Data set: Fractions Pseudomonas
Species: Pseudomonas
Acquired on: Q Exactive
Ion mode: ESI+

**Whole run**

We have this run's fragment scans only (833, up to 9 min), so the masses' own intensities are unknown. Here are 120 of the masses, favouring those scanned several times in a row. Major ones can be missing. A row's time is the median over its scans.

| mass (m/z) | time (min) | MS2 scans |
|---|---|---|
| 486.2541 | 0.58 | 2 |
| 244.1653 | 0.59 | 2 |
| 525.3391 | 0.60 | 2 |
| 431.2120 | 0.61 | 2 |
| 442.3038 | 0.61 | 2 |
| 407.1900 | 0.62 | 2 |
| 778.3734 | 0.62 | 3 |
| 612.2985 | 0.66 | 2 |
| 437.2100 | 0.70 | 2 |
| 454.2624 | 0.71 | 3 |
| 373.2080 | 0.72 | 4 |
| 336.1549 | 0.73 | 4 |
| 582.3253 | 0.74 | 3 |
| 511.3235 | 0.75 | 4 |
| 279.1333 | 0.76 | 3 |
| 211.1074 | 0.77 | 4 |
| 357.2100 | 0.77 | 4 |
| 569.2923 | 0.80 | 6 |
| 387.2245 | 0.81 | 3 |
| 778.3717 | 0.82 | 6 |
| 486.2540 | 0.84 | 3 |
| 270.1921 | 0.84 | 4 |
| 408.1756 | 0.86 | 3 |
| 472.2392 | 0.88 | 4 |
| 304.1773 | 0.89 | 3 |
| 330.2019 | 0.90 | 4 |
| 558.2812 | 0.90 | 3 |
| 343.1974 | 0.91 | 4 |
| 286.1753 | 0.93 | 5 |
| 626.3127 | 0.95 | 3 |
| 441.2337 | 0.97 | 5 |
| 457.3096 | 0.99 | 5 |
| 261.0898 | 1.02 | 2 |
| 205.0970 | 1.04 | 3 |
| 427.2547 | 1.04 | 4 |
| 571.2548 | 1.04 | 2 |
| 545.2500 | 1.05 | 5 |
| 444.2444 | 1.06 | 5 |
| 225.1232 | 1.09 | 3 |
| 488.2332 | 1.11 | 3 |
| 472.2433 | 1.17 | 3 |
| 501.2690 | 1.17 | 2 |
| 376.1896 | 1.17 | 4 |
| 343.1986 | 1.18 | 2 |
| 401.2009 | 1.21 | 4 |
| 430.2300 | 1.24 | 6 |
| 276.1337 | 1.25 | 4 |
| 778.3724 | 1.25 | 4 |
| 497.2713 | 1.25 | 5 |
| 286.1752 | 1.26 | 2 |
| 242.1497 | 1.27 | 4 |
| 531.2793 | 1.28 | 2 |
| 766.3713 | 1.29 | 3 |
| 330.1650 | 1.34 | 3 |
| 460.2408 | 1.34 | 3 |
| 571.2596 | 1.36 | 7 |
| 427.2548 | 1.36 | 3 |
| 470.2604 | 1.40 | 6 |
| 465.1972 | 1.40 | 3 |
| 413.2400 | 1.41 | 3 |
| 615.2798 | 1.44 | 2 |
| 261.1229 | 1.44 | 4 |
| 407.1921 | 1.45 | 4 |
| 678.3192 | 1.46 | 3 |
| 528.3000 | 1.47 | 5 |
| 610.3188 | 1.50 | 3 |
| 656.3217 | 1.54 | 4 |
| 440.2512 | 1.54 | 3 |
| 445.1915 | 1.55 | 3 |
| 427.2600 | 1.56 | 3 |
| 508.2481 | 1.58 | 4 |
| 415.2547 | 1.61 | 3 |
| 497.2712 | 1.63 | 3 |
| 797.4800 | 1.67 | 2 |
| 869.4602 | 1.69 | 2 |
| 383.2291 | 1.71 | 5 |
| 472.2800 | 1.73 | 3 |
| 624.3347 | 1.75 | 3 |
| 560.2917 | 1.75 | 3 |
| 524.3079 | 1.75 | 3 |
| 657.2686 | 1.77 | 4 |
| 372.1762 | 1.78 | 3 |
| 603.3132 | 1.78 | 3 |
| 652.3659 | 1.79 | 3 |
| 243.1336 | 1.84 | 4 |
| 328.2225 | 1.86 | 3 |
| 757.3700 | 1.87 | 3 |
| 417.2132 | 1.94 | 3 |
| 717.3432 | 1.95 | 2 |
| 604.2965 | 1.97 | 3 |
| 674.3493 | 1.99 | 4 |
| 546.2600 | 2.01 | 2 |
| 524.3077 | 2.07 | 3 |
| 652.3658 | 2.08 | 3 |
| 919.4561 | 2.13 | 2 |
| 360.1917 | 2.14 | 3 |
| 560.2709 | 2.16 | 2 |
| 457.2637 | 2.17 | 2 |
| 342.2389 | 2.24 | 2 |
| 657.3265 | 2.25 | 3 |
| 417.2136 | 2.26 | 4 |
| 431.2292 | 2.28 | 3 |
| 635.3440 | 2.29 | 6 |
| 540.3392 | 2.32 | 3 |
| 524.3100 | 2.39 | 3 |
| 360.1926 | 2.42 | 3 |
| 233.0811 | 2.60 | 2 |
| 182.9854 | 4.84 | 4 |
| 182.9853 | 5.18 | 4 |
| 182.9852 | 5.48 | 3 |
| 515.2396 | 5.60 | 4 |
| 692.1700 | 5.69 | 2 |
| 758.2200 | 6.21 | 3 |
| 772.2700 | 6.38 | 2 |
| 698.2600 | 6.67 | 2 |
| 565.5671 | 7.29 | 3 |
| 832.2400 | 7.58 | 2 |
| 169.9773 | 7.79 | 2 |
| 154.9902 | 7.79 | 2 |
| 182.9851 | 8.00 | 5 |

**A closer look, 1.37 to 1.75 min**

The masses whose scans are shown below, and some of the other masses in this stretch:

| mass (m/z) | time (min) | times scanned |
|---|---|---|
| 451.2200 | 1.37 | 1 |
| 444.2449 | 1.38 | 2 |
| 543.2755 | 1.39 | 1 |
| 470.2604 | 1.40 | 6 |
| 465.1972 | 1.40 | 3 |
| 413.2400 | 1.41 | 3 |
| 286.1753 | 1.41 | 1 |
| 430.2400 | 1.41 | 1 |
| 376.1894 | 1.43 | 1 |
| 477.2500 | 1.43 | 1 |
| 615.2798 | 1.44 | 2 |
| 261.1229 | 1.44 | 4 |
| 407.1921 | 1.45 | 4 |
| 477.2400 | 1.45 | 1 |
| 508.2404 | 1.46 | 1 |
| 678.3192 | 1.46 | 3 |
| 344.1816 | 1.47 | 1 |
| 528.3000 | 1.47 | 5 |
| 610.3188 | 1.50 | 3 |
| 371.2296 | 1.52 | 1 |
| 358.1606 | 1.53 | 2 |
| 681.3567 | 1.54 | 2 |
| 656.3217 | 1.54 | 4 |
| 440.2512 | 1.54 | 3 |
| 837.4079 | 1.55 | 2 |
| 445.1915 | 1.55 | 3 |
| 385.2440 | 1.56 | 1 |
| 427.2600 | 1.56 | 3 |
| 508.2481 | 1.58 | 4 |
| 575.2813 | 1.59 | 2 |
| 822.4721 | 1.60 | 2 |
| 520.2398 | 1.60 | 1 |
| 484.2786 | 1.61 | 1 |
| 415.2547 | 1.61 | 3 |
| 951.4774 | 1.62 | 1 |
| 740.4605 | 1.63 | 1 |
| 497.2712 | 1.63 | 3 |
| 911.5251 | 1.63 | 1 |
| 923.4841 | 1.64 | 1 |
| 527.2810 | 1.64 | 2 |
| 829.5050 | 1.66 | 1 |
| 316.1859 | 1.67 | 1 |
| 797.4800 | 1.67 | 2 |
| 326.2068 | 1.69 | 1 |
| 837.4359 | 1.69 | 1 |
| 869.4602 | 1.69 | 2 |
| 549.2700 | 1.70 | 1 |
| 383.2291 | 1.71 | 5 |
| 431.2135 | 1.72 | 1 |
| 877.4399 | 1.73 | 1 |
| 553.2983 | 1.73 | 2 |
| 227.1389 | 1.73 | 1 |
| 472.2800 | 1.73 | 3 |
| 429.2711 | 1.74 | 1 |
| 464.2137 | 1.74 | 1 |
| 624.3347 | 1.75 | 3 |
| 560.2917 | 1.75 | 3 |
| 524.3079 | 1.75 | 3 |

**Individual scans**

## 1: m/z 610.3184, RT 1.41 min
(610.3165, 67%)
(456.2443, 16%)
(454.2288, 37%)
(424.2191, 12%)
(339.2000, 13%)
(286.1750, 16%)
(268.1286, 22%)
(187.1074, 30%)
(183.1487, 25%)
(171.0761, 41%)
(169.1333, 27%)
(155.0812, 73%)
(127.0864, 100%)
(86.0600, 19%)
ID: Best ion formula, uncertain: C27H44N7O9+. (p = 0.68).
Fragment ions:
  86.0600 C4H8NO+
  127.0864 C6H11N2O+
  155.0812 C7H11N2O2+
  169.1333 C9H17N2O+
  171.0761 C7H11N2O3+
  183.1487 C10H19N2O+
  187.1074 C8H15N2O3+
  454.2288 C20H32N5O7+
  610.3165 C27H44N7O9+ precursor

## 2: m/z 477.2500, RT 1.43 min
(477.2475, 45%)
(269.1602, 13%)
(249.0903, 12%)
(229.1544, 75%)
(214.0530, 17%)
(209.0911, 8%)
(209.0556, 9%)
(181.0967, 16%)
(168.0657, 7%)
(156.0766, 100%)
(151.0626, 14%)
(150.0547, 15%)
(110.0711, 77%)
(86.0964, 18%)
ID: Best ion formula, uncertain: C27H33N4O4+. (p = 0.60).
Fragment ions:
  86.0964 C5H12N+
  110.0711 C5H8N3+
  150.0547 C8H8NO2+
  156.0766 C6H10N3O2+
  168.0657 C8H10NO3+
  181.0967 C9H13N2O2+
  209.0556 C9H9N2O4+
  209.0911 C10H13N2O3+
  229.1544 C11H21N2O3+
  249.0903 C17H13O2+
  269.1602 C12H21N4O3+
  477.2475 C27H33N4O4+ precursor

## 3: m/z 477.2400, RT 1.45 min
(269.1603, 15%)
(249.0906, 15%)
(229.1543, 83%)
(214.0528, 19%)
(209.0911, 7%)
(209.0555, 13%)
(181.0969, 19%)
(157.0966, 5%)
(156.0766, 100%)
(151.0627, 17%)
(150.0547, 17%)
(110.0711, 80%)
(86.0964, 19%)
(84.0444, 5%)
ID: Likely formula C20H36N4O7S ([M+H]+, ion C20H37N4O7S+). This scan alone may not settle the call. (p = 0.70).
Fragment ions:
  84.0444 C4H6NO+
  86.0964 C5H12N+
  110.0711 C5H8N3+
  150.0547 C8H8NO2+
  156.0766 C6H10N3O2+
  157.0966 C7H13N2O2+
  181.0969 C9H13N2O2+
  209.0555 C9H9N2O4+
  209.0911 C10H13N2O3+
  214.0528 C9H12NO3S+
  229.1543 C11H21N2O3+

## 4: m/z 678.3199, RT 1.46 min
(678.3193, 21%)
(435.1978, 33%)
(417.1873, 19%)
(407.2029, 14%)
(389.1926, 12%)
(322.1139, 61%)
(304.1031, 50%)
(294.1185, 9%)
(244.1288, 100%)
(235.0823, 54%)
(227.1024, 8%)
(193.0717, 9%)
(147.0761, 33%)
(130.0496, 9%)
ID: Best ion formula, uncertain: C29H44N9O10+. (p = 0.85).
Fragment ions:
  130.0496 C5H8NO3+
  147.0761 C5H11N2O3+
  678.3193 C29H44N9O10+ precursor

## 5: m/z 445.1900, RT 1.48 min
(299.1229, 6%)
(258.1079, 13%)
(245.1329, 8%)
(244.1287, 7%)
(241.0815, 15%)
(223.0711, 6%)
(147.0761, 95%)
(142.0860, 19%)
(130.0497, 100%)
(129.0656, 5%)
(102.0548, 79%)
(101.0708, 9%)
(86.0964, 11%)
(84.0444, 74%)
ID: Probably not a sample metabolite as such: magnesium adduct ion, MgC16H36NO9Cl+. (p = 0.55)

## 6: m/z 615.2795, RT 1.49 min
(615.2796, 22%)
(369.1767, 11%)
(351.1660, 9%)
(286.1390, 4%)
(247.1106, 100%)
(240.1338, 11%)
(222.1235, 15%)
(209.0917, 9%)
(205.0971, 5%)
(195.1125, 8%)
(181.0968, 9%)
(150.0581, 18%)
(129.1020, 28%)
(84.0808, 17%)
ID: Likely formula C26H42N6O9S ([M+H]+, ion C26H43N6O9S+). (p = 0.96).
Fragment ions:
  84.0808 C5H10N+
  129.1020 C6H13N2O+
  150.0581 C5H12NO2S+
  181.0968 C9H13N2O2+
  195.1125 C10H15N2O2+
  205.0971 C11H13N2O2+
  209.0917 C10H13N2O3+
  222.1235 C11H16N3O2+
  240.1338 C11H18N3O3+
  615.2796 C26H43N6O9S+ precursor
Ranked candidates for C26H42N6O9S [M+H]+:
  CSCCC(NC(=O)C1CCCN1C(=O)C(CCC(=O)O)NC(=O)C(CCCCN)NC(=O)C1CCC(=O)N1)C(=O)O (in silico), p=0.23
  not listed, p=0.77

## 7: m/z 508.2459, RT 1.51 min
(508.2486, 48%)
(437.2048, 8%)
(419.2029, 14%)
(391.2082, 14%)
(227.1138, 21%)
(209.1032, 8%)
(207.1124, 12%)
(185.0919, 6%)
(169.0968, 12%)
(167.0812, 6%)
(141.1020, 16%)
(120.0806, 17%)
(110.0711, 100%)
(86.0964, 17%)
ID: Likely formula C22H33N7O7 ([M+H]+, ion C22H34N7O7+). (p = 0.78).
Fragment ions:
  86.0964 C5H12N+
  110.0711 C5H8N3+
  120.0806 C8H10N+
  141.1020 C7H13N2O+
  167.0812 C8H11N2O2+
  169.0968 C8H13N2O2+
  185.0919 C8H13N2O3+
  207.1124 C11H15N2O2+
  391.2082 C18H27N6O4+
  419.2029 C19H27N6O5+ (C3H7NO2 lost)
  437.2048 C20H29N4O7+ (C2H5N3 lost)
  508.2486 C22H34N7O7+ precursor

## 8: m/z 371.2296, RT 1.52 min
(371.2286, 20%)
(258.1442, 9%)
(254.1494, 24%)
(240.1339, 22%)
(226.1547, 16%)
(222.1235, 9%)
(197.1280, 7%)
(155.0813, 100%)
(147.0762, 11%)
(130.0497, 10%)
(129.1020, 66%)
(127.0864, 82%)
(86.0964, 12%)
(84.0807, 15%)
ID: Best ion formula, uncertain: C17H31N4O5+. The call may need more than this one scan. (p = 0.63).
Fragment ions:
  84.0807 C5H10N+
  86.0964 C5H12N+
  127.0864 C6H11N2O+
  129.1020 C6H13N2O+
  130.0497 C5H8NO3+
  147.0762 C5H11N2O3+
  155.0813 C7H11N2O2+
  197.1280 C10H17N2O2+
  222.1235 C11H16N3O2+
  226.1547 C11H20N3O2+
  240.1339 C11H18N3O3+
  254.1494 C12H20N3O3+
  258.1442 C11H20N3O4+
  371.2286 C17H31N4O5+ precursor

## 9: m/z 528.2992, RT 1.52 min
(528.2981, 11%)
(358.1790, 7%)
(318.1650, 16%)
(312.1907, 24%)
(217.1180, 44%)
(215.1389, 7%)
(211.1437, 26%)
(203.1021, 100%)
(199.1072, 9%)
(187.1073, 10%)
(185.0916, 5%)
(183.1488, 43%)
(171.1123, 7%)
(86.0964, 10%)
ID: Likely formula C24H41N5O8 ([M+H]+, ion C24H42N5O8+). This scan alone may not settle the call. (p = 0.84).
Fragment ions:
  86.0964 C5H12N+
  171.1123 C8H15N2O2+
  183.1488 C10H19N2O+
  185.0916 C8H13N2O3+
  187.1073 C8H15N2O3+
  199.1072 C9H15N2O3+
  203.1021 C8H15N2O4+
  211.1437 C11H19N2O2+
  215.1389 C10H19N2O3+
  217.1180 C9H17N2O4+
  312.1907 C15H26N3O4+
  318.1650 C13H24N3O6+
  528.2981 C24H42N5O8+ precursor
Ranked candidates for C24H41N5O8 [M+H]+:
  CC(C)CC(NC(=O)C1CCCN1)C(=O)NC(C(=O)N1CCCC1C(=O)NC(C(=O)O)C(C)O)C(C)O (in silico), p=0.10
  CCC(C)C(NC(=O)C1CCCN1)C(=O)NC(C(=O)N1CCCC1C(=O)NC(C(=O)O)C(C)O)C(C)O (in silico), p=0.04
  not listed, p=0.86

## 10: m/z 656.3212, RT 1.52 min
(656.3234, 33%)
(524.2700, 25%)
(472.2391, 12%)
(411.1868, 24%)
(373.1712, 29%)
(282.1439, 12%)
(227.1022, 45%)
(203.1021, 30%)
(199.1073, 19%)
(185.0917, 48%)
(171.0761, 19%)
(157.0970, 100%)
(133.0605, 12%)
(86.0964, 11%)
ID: Likely formula C28H45N7O11 ([M+H]+, ion C28H46N7O11+). (p = 0.92). Class: Polypeptides.
Fragment ions:
  86.0964 C5H12N+
  133.0605 C4H9N2O3+
  157.0970 C7H13N2O2+
  171.0761 C7H11N2O3+
  185.0917 C8H13N2O3+
  199.1073 C9H15N2O3+
  656.3234 C28H46N7O11+ precursor
Ranked candidates for C28H45N7O11 [M+H]+:
  CCC(C)C(NC(=O)C(CCC(=O)O)NC(=O)C1CCCN1C(=O)C1CCCN1C(=O)C(N)CO)C(=O)NC(CC(N)=O)C(=O)O, p=0.28
  not listed, p=0.72

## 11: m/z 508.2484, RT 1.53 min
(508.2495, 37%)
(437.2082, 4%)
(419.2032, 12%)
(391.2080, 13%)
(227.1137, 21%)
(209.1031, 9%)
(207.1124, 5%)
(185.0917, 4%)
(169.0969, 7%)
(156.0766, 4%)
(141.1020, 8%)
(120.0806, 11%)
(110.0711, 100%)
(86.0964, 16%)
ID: Likely formula C22H33N7O7 ([M+H]+, ion C22H34N7O7+). (p = 0.93).
Fragment ions:
  86.0964 C5H12N+
  110.0711 C5H8N3+
  120.0806 C8H10N+
  141.1020 C7H13N2O+
  156.0766 C6H10N3O2+
  169.0969 C8H13N2O2+
  207.1124 C11H15N2O2+
  391.2080 C18H27N6O4+
  419.2032 C19H27N6O5+ (C3H7NO2 lost)
  508.2495 C22H34N7O7+ precursor
Ranked candidates for C22H33N7O7 [M+H]+:
  CCC(C)C(NC(=O)CNC(=O)C1CCC(=O)N1)C(=O)NC(Cc1cnc[nH]1)C(=O)NC(C)C(=O)O (in silico), p=0.21
  not listed, p=0.79

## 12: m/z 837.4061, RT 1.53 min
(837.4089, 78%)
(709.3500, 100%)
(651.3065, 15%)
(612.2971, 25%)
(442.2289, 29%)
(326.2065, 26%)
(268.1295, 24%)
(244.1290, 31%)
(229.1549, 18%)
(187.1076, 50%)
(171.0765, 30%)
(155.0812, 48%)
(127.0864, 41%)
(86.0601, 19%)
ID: Likely formula C36H56N10O13 ([M+H]+, ion C36H57N10O13+). (p = 0.80).
Fragment ions:
  86.0601 C4H8NO+
  127.0864 C6H11N2O+
  155.0812 C7H11N2O2+
  171.0765 C7H11N2O3+
  187.1076 C8H15N2O3+
  229.1549 C11H21N2O3+
  837.4089 C36H57N10O13+ precursor

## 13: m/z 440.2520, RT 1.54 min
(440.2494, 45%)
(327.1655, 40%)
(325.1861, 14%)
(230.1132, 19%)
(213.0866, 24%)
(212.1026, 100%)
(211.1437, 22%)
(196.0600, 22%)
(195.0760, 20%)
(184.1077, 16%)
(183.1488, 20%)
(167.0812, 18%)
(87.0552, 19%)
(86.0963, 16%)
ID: Likely formula C20H33N5O6 ([M+H]+, ion C20H34N5O6+). (p = 0.99).
Fragment ions:
  86.0963 C5H12N+
  87.0552 C3H7N2O+
  167.0812 C8H11N2O2+
  183.1488 C10H19N2O+
  184.1077 C8H14N3O2+
  195.0760 C9H11N2O3+
  211.1437 C11H19N2O2+
  212.1026 C9H14N3O3+
  213.0866 C9H13N2O4+
  230.1132 C9H16N3O4+
  325.1861 C15H25N4O4+
  327.1655 C14H23N4O5+
  440.2494 C20H34N5O6+ precursor
Ranked candidates for C20H33N5O6 [M+H]+:
  CC(C)CC(N)C(=O)N1CCCC1C(=O)NC(CC(N)=O)C(=O)N1CCCC1C(=O)O (in silico), p=0.06
  CCC(C)C(N)C(=O)N1CCCC1C(=O)NC(CC(N)=O)C(=O)N1CCCC1C(=O)O (in silico), p=0.04
  not listed, p=0.90

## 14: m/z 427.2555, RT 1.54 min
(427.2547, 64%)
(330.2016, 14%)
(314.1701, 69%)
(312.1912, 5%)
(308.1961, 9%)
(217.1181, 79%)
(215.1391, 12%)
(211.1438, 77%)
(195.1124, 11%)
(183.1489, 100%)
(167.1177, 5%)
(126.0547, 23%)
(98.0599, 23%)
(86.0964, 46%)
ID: Likely formula C20H34N4O6 ([M+H]+, ion C20H35N4O6+). (p = 0.99).
Fragment ions:
  86.0964 C5H12N+
  98.0599 C5H8NO+
  126.0547 C6H8NO2+
  167.1177 C9H15N2O+
  183.1489 C10H19N2O+
  195.1124 C10H15N2O2+
  211.1438 C11H19N2O2+
  215.1391 C10H19N2O3+
  217.1181 C9H17N2O4+
  308.1961 C16H26N3O3+
  312.1912 C15H26N3O4+
  314.1701 C14H24N3O5+
  330.2016 C15H28N3O5+ (C5H7NO lost)
  427.2547 C20H35N4O6+ precursor
Ranked candidates for C20H34N4O6 [M+H]+:
  CC(C)CC(N)C(=O)N1CCCC1C(=O)N1CCCC1C(=O)NC(C(=O)O)C(C)O (in silico), p=0.12
  CCC(C)C(N)C(=O)N1CCCC1C(=O)N1CCCC1C(=O)NC(C(=O)O)C(C)O (in silico), p=0.08
  not listed, p=0.80

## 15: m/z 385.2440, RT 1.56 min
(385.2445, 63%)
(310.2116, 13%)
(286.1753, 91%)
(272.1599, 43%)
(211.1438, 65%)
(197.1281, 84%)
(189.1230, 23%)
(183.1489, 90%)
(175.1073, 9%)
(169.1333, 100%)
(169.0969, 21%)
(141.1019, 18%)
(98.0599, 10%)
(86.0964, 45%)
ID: Likely formula C18H32N4O5 ([M+H]+, ion C18H33N4O5+). (p = 0.95).
Fragment ions:
  86.0964 C5H12N+
  98.0599 C5H8NO+
  141.1019 C7H13N2O+
  169.0969 C8H13N2O2+
  169.1333 C9H17N2O+
  175.1073 C7H15N2O3+
  183.1489 C10H19N2O+
  189.1230 C8H17N2O3+
  197.1281 C10H17N2O2+
  211.1438 C11H19N2O2+
  272.1599 C12H22N3O4+
  286.1753 C13H24N3O4+ (C5H9NO lost)
  310.2116 C16H28N3O3+ (C2H5NO2 lost)
  385.2445 C18H33N4O5+ precursor
Ranked candidates for C18H32N4O5 [M+H]+:
  CC(C)CC(NC(=O)C1CCCN1C(=O)C(N)C(C)C)C(=O)NCC(=O)O (in silico), p=0.15
  CCC(C)C(NC(=O)C1CCCN1C(=O)C(N)C(C)C)C(=O)NCC(=O)O (in silico), p=0.04
  not listed, p=0.81

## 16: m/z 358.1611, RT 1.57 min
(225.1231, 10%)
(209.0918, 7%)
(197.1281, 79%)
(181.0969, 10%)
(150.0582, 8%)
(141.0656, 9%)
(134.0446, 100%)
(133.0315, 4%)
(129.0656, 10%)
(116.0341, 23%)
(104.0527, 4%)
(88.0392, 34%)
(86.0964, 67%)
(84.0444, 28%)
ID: Likely formula C15H23N3O7 ([M+H]+, ion C15H24N3O7+). (p = 0.93).
Fragment ions:
  84.0444 C4H6NO+
  86.0964 C5H12N+
  88.0392 C3H6NO2+
  116.0341 C4H6NO3+
  129.0656 C5H9N2O2+
  134.0446 C4H8NO4+
  141.0656 C6H9N2O2+
  181.0969 C9H13N2O2+
  197.1281 C10H17N2O2+
  209.0918 C10H13N2O3+
  225.1231 C11H17N2O3+
Ranked candidates:
  CC(C)CC(NC(=O)C1CCC(=O)N1)C(=O)NC(CC(=O)O)C(=O)O as [M+H]+ (in silico), p=0.16
  Glu-Leu-Asp, CC(C)CC(NC(=O)C(N)CCC(=O)O)C(=O)NC(CC(=O)O)C(=O)O as [M+H-H2O]+, p=0.04
  not listed, p=0.80

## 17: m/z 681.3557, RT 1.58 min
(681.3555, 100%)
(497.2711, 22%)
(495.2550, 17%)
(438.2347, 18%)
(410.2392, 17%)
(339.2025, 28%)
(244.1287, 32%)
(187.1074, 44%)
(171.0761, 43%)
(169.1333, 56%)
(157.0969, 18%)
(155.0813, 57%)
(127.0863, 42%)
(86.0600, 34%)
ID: Best ion formula, uncertain: C30H49N8O10+. (p = 0.54).
Fragment ions:
  86.0600 C4H8NO+
  127.0863 C6H11N2O+
  155.0813 C7H11N2O2+
  157.0969 C7H13N2O2+
  169.1333 C9H17N2O+
  171.0761 C7H11N2O3+
  187.1074 C8H15N2O3+
  681.3555 C30H49N8O10+ precursor

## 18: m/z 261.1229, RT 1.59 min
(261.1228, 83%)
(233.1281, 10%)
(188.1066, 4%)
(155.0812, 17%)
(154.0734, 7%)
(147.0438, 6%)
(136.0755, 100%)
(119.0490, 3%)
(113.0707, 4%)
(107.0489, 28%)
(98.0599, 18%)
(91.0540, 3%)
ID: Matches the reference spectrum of cyclo(tyrosyl-prolyl). Formula C14H16N2O3, ion [M+H]+, structure O=C1C(Cc2ccc(O)cc2)N=C(O)C2CCCN12.
Fragment ions:
  98.0599 C5H8NO+
  107.0489 C7H7O+ hydroxybenzyl
  113.0707 C5H9N2O+
  119.0490 C8H7O+
  136.0755 C8H10NO+ tyrosine immonium
  147.0438 C9H7O2+
  155.0812 C7H11N2O2+
  188.1066 C12H14NO+ (C2H3NO2 lost)
  233.1281 C13H17N2O2+ (CO lost)
  261.1228 C14H17N2O3+ precursor

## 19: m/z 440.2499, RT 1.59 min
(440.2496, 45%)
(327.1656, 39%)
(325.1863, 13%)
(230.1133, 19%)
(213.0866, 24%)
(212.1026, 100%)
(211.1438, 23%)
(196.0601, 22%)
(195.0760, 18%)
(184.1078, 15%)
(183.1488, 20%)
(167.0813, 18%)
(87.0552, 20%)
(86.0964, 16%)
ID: Likely formula C20H33N5O6 ([M+H]+, ion C20H34N5O6+). (p = 0.99).
Fragment ions:
  86.0964 C5H12N+
  87.0552 C3H7N2O+
  167.0813 C8H11N2O2+
  183.1488 C10H19N2O+
  184.1078 C8H14N3O2+
  195.0760 C9H11N2O3+
  211.1438 C11H19N2O2+
  212.1026 C9H14N3O3+
  213.0866 C9H13N2O4+
  230.1133 C9H16N3O4+
  325.1863 C15H25N4O4+
  327.1656 C14H23N4O5+
  440.2496 C20H34N5O6+ precursor
Ranked candidates for C20H33N5O6 [M+H]+:
  CC(C)CC(N)C(=O)N1CCCC1C(=O)NC(CC(N)=O)C(=O)N1CCCC1C(=O)O (in silico), p=0.06
  CCC(C)C(N)C(=O)N1CCCC1C(=O)NC(CC(N)=O)C(=O)N1CCCC1C(=O)O (in silico), p=0.04
  not listed, p=0.90

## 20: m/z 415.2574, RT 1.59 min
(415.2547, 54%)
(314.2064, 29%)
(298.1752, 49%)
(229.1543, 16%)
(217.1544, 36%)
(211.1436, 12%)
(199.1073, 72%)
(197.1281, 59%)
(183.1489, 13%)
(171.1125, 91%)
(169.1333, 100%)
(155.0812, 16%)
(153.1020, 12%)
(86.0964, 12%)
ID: Likely formula C19H34N4O6 ([M+H]+, ion C19H35N4O6+). (p = 0.98).
Fragment ions:
  86.0964 C5H12N+
  153.1020 C8H13N2O+
  155.0812 C7H11N2O2+
  169.1333 C9H17N2O+
  171.1125 C8H15N2O2+
  183.1489 C10H19N2O+
  197.1281 C10H17N2O2+
  199.1073 C9H15N2O3+
  211.1436 C11H19N2O2+
  217.1544 C10H21N2O3+
  229.1543 C11H21N2O3+
  298.1752 C14H24N3O4+
  314.2064 C15H28N3O4+
  415.2547 C19H35N4O6+ precursor
Ranked candidates for C19H34N4O6 [M+H]+:
  CC(C)C(NC(=O)C(NC(=O)C1CCCN1C(=O)C(N)C(C)O)C(C)C)C(=O)O (in silico), p=0.18
  not listed, p=0.82

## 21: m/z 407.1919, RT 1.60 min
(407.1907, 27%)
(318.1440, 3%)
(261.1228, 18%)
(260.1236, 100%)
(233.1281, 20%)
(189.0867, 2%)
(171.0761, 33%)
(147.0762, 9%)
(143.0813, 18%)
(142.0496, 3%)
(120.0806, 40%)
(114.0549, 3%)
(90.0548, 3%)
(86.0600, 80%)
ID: Likely formula C19H26N4O6 ([M+H]+, ion C19H27N4O6+). (p = 1.00).
Fragment ions:
  86.0600 C4H8NO+
  120.0806 C8H10N+
  143.0813 C6H11N2O2+
  147.0762 C5H11N2O3+
  171.0761 C7H11N2O3+
  233.1281 C13H17N2O2+
  260.1236 C10H18N3O5+
  261.1228 C14H17N2O3+
  407.1907 C19H27N4O6+ precursor
Ranked candidates for C19H26N4O6 [M+H]+:
  CC(NC(=O)CNC(=O)C1CC(O)CN1C(=O)C(N)Cc1ccccc1)C(=O)O (in silico), p=0.20
  not listed, p=0.80

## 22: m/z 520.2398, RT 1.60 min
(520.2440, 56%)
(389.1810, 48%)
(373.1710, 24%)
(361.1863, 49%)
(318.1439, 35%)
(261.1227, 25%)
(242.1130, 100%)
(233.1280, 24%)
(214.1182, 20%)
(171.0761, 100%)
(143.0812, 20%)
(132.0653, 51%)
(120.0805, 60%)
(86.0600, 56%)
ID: Likely formula C24H33N5O8 ([M+H]+, ion C24H34N5O8+). (p = 0.98). Class: Carboxylic acids and derivatives.
Fragment ions:
  86.0600 C4H8NO+
  120.0805 C8H10N+
  132.0653 C5H10NO3+
  143.0812 C6H11N2O2+
  171.0761 C7H11N2O3+
  214.1182 C9H16N3O3+
  233.1280 C13H17N2O2+
  242.1130 C10H16N3O4+
  261.1227 C14H17N2O3+
  318.1439 C16H20N3O4+
  373.1710 C15H25N4O7+
  389.1810 C19H25N4O5+
  520.2440 C24H34N5O8+ precursor
Ranked candidates for C24H33N5O8 [M+H]+:
  CC(NC(=O)CNC(=O)C1CC(O)CN1C(=O)C(N)Cc1ccccc1)C(=O)N1CC(O)CC1C(=O)O (in silico), p=0.16
  not listed, p=0.84

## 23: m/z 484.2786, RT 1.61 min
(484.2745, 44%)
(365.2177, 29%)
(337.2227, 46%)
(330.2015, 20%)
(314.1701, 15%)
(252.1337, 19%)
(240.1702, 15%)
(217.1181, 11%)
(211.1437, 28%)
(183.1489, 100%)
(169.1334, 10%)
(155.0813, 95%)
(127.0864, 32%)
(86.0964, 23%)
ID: Low-mass fragments fit 86.0964 C5H12N+. Tentative formulas, best first: C27H38N3O5+ 0.10.

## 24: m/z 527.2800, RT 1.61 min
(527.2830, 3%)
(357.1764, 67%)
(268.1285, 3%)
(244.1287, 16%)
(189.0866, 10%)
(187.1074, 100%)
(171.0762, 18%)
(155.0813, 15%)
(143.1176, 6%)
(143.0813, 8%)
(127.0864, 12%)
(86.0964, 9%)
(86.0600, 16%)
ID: Likely formula C23H38N6O8 ([M+H]+, ion C23H39N6O8+). (p = 0.98).
Fragment ions:
  86.0600 C4H8NO+
  86.0964 C5H12N+
  127.0864 C6H11N2O+
  143.0813 C6H11N2O2+
  143.1176 C7H15N2O+
  155.0813 C7H11N2O2+
  171.0762 C7H11N2O3+
  187.1074 C8H15N2O3+
  244.1287 C10H18N3O4+
  357.1764 C15H25N4O6+
  527.2830 C23H39N6O8+ precursor
Ranked candidates for C23H38N6O8 [M+H]+:
  CC(C)CC(NC(=O)CN)C(=O)N1CC(O)CC1C(=O)NCC(=O)N1CCCC1C(=O)NC(C)C(=O)O (in silico), p=0.08
  CCC(C)C(NC(=O)CN)C(=O)N1CC(O)CC1C(=O)NCC(=O)N1CCCC1C(=O)NC(C)C(=O)O (in silico), p=0.04
  not listed, p=0.88

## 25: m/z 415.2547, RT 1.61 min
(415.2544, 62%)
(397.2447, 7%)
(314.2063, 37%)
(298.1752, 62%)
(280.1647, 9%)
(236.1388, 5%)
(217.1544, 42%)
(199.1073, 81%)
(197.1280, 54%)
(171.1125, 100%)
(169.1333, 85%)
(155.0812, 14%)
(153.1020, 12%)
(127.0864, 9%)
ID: Likely formula C19H34N4O6 ([M+H]+, ion C19H35N4O6+). (p = 1.00). Class: Polypeptides.
Fragment ions:
  127.0864 C6H11N2O+
  153.1020 C8H13N2O+
  155.0812 C7H11N2O2+
  169.1333 C9H17N2O+
  171.1125 C8H15N2O2+
  197.1280 C10H17N2O2+
  199.1073 C9H15N2O3+
  217.1544 C10H21N2O3+
  236.1388 C12H18N3O2+
  280.1647 C14H22N3O3+
  298.1752 C14H24N3O4+
  314.2063 C15H28N3O4+
  397.2447 C19H33N4O5+ (H2O lost)
  415.2544 C19H35N4O6+ precursor
Ranked candidates for C19H34N4O6 [M+H]+:
  CC(C)C(NC(=O)C(NC(=O)C1CCCN1C(=O)C(N)C(C)O)C(C)C)C(=O)O (in silico), p=0.18
  not listed, p=0.82

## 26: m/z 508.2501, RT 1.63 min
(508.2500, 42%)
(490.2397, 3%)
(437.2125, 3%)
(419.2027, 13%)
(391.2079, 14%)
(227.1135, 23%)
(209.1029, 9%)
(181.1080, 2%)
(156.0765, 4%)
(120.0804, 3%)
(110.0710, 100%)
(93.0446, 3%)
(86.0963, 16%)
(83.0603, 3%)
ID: Likely formula C22H33N7O7 ([M+H]+, ion C22H34N7O7+). (p = 0.96).
Fragment ions:
  86.0963 C5H12N+
  110.0710 C5H8N3+
  391.2079 C18H27N6O4+
  419.2027 C19H27N6O5+ (C3H7NO2 lost)
  508.2500 C22H34N7O7+ precursor
Ranked candidates for C22H33N7O7 [M+H]+:
  CCC(C)C(NC(=O)CNC(=O)C1CCC(=O)N1)C(=O)NC(Cc1cnc[nH]1)C(=O)NC(C)C(=O)O (in silico), p=0.21
  not listed, p=0.79

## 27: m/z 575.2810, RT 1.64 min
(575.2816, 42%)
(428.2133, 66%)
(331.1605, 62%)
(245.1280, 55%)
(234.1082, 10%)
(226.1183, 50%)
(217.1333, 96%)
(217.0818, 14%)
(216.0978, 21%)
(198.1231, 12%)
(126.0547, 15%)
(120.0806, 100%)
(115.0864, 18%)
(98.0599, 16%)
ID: Likely NC(=O)CCC(NC(=O)C1CCCN1C(=O)C1CCCN1C(=O)C(N)Cc1ccccc1)C(=O)NC(CO)C(=O)O or a close isomer (C27H38N6O8, [M+H]+). (p = 0.79).
Fragment ions:
  98.0599 C5H8NO+
  115.0864 C5H11N2O+
  120.0806 C8H10N+
  126.0547 C6H8NO2+
  198.1231 C9H16N3O2+
  216.0978 C8H14N3O4+
  217.1333 C13H17N2O+
  226.1183 C10H16N3O3+
  234.1082 C8H16N3O5+
  245.1280 C14H17N2O2+
  331.1605 C13H23N4O6+
  428.2133 C18H30N5O7+
  575.2816 C27H39N6O8+ precursor

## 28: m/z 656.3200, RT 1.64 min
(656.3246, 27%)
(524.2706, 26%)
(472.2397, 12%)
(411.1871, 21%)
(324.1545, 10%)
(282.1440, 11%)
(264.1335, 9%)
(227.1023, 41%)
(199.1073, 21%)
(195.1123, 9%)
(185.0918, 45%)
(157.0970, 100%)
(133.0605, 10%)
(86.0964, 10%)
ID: [M+H]+ of C28H45N7O11; a weak lead is CCC(C)C(NC(=O)C(CCC(=O)O)NC(=O)C1CCCN1C(=O)C1CCCN1C(=O)C(N)CO)C(=O)NC(CC(N)=O)C(=O)O or something close to it. (p = 0.50).
Fragment ions:
  86.0964 C5H12N+
  133.0605 C4H9N2O3+
  157.0970 C7H13N2O2+
  185.0918 C8H13N2O3+
  195.1123 C10H15N2O2+
  199.1073 C9H15N2O3+
  264.1335 C13H18N3O3+
  472.2397 C20H34N5O8+
  656.3246 C28H46N7O11+ precursor
Ranked candidates for C28H45N7O11 [M+H]+:
  CCC(C)C(NC(=O)C(CCC(=O)O)NC(=O)C1CCCN1C(=O)C1CCCN1C(=O)C(N)CO)C(=O)NC(CC(N)=O)C(=O)O, p=0.28
  not listed, p=0.72

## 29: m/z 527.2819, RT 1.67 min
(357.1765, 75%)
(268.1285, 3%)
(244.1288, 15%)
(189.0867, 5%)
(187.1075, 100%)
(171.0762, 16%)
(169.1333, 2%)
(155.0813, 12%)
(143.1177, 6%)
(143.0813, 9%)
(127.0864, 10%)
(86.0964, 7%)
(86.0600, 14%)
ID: Likely formula C23H38N6O8 ([M+H]+, ion C23H39N6O8+). (p = 0.98).
Fragment ions:
  86.0600 C4H8NO+
  86.0964 C5H12N+
  127.0864 C6H11N2O+
  143.0813 C6H11N2O2+
  143.1177 C7H15N2O+
  155.0813 C7H11N2O2+
  171.0762 C7H11N2O3+
  187.1075 C8H15N2O3+
  244.1288 C10H18N3O4+
  357.1765 C15H25N4O6+
Ranked candidates for C23H38N6O8 [M+H]+:
  CC(C)CC(NC(=O)CN)C(=O)N1CC(O)CC1C(=O)NCC(=O)N1CCCC1C(=O)NC(C)C(=O)O (in silico), p=0.08
  CCC(C)C(NC(=O)CN)C(=O)N1CC(O)CC1C(=O)NCC(=O)N1CCCC1C(=O)NC(C)C(=O)O (in silico), p=0.04
  not listed, p=0.88

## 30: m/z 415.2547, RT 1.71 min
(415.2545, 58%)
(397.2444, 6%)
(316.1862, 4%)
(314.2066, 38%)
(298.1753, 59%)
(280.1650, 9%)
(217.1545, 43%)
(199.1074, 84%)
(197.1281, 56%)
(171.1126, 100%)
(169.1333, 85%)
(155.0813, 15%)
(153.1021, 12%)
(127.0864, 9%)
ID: Likely formula C19H34N4O6 ([M+H]+, ion C19H35N4O6+). (p = 1.00).
Fragment ions:
  127.0864 C6H11N2O+
  153.1021 C8H13N2O+
  155.0813 C7H11N2O2+
  169.1333 C9H17N2O+
  171.1126 C8H15N2O2+
  197.1281 C10H17N2O2+
  199.1074 C9H15N2O3+
  217.1545 C10H21N2O3+
  280.1650 C14H22N3O3+
  298.1753 C14H24N3O4+
  314.2066 C15H28N3O4+
  316.1862 C14H26N3O5+ (C5H9NO lost)
  397.2444 C19H33N4O5+ (H2O lost)
  415.2545 C19H35N4O6+ precursor
Ranked candidates for C19H34N4O6 [M+H]+:
  CC(C)C(NC(=O)C(NC(=O)C1CCCN1C(=O)C(N)C(C)O)C(C)C)C(=O)O (in silico), p=0.18
  not listed, p=0.82

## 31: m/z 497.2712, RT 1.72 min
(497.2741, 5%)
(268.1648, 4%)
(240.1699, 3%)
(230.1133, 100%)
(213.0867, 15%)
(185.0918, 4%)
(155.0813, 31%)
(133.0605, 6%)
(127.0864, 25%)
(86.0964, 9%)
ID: [M+H]+ of C22H36N6O7; a weak lead is CCC(C)C(NC(=O)C1CCCN1C(=O)CN)C(=O)N1CCCC1C(=O)NC(CC(N)=O)C(=O)O or something close to it. (p = 0.52).
Fragment ions:
  86.0964 C5H12N+
  127.0864 C6H11N2O+
  133.0605 C4H9N2O3+
  155.0813 C7H11N2O2+
  230.1133 C9H16N3O4+
  497.2741 C22H37N6O7+ precursor

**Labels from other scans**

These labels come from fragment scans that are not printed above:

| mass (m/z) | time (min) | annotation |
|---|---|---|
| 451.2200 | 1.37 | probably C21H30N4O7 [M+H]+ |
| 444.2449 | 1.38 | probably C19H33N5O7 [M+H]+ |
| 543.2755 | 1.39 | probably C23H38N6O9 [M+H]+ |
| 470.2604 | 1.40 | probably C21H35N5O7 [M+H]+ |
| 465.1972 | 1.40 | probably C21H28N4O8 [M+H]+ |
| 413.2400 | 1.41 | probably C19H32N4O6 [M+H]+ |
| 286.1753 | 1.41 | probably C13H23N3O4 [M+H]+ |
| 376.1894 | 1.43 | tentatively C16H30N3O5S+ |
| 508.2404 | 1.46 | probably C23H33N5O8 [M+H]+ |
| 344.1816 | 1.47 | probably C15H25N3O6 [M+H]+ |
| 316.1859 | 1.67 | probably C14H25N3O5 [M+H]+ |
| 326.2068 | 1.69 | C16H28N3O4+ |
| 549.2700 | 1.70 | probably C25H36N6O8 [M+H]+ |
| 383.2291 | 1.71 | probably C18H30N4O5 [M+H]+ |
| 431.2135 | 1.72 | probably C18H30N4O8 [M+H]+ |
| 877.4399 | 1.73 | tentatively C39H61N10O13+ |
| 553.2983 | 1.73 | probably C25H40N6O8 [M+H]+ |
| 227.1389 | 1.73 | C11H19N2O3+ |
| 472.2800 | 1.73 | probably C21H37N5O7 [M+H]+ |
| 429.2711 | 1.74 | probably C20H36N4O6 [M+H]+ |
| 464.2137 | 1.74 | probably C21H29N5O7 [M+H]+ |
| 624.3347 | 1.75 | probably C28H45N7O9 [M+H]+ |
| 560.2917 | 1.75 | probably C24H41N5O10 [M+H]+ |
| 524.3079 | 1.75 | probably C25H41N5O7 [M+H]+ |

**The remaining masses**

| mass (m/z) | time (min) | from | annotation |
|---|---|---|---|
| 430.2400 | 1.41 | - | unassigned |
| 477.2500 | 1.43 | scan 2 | tentatively C27H33N4O4+ |
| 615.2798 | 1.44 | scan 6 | probably C26H42N6O9S [M+H]+ |
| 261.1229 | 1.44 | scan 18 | putatively cyclo(tyrosyl-prolyl), C14H16N2O3 [M+H]+ |
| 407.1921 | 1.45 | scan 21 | probably C19H26N4O6 [M+H]+ |
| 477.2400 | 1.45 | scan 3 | probably C20H36N4O7S [M+H]+ |
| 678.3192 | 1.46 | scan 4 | tentatively C29H44N9O10+ |
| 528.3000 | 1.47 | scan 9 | probably C24H41N5O8 [M+H]+ |
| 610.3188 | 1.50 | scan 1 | tentatively C27H44N7O9+ |
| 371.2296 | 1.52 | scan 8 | tentatively C17H31N4O5+ |
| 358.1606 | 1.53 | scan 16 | probably C15H23N3O7 [M+H]+ |
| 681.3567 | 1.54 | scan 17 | tentatively C30H49N8O10+ |
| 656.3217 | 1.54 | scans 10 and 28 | tentatively CCC(C)C(NC(=O)C(CCC(=O)O)NC(=O)C1CCCN1C(=O)C1CCCN1C(=O)C(N)CO)C(=O)NC(CC(N)=O)C(=O)O or an isomer, C28H45N7O11 [M+H]+ |
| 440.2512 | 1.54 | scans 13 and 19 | probably C20H33N5O6 [M+H]+ |
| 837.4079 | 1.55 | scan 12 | probably C36H56N10O13 [M+H]+ |
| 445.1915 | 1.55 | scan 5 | probably a magnesium adduct ion |
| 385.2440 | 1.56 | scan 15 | probably C18H32N4O5 [M+H]+ |
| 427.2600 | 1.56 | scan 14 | probably C20H34N4O6 [M+H]+ |
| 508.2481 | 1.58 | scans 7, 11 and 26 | probably C22H33N7O7 [M+H]+ |
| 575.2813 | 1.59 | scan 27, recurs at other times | likely NC(=O)CCC(NC(=O)C1CCCN1C(=O)C1CCCN1C(=O)C(N)Cc1ccccc1)C(=O)NC(CO)C(=O)O or an isomer, C27H38N6O8 [M+H]+ (perhaps background, or a peak's tail) |
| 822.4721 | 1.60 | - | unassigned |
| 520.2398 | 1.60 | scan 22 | probably C24H33N5O8 [M+H]+ |
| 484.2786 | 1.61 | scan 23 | unassigned |
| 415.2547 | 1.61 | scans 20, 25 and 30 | probably C19H34N4O6 [M+H]+ |
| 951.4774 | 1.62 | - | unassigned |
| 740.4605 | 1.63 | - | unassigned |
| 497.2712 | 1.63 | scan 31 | tentatively CCC(C)C(NC(=O)C1CCCN1C(=O)CN)C(=O)N1CCCC1C(=O)NC(CC(N)=O)C(=O)O or an isomer, C22H36N6O7 [M+H]+ |
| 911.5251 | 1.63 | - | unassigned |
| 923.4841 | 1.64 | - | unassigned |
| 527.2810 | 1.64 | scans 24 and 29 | probably C23H38N6O8 [M+H]+ |
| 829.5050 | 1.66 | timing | probably [2M+H]+ of the molecule that gives 415.2547 (C19H34N4O6) |
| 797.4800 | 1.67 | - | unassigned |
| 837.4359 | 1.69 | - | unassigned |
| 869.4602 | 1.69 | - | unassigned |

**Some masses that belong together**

- At 1.61 min, 2 masses probably come from one molecule, C19H34N4O6: 415.2547 [M+H]+ and 829.5050 [2M+H]+.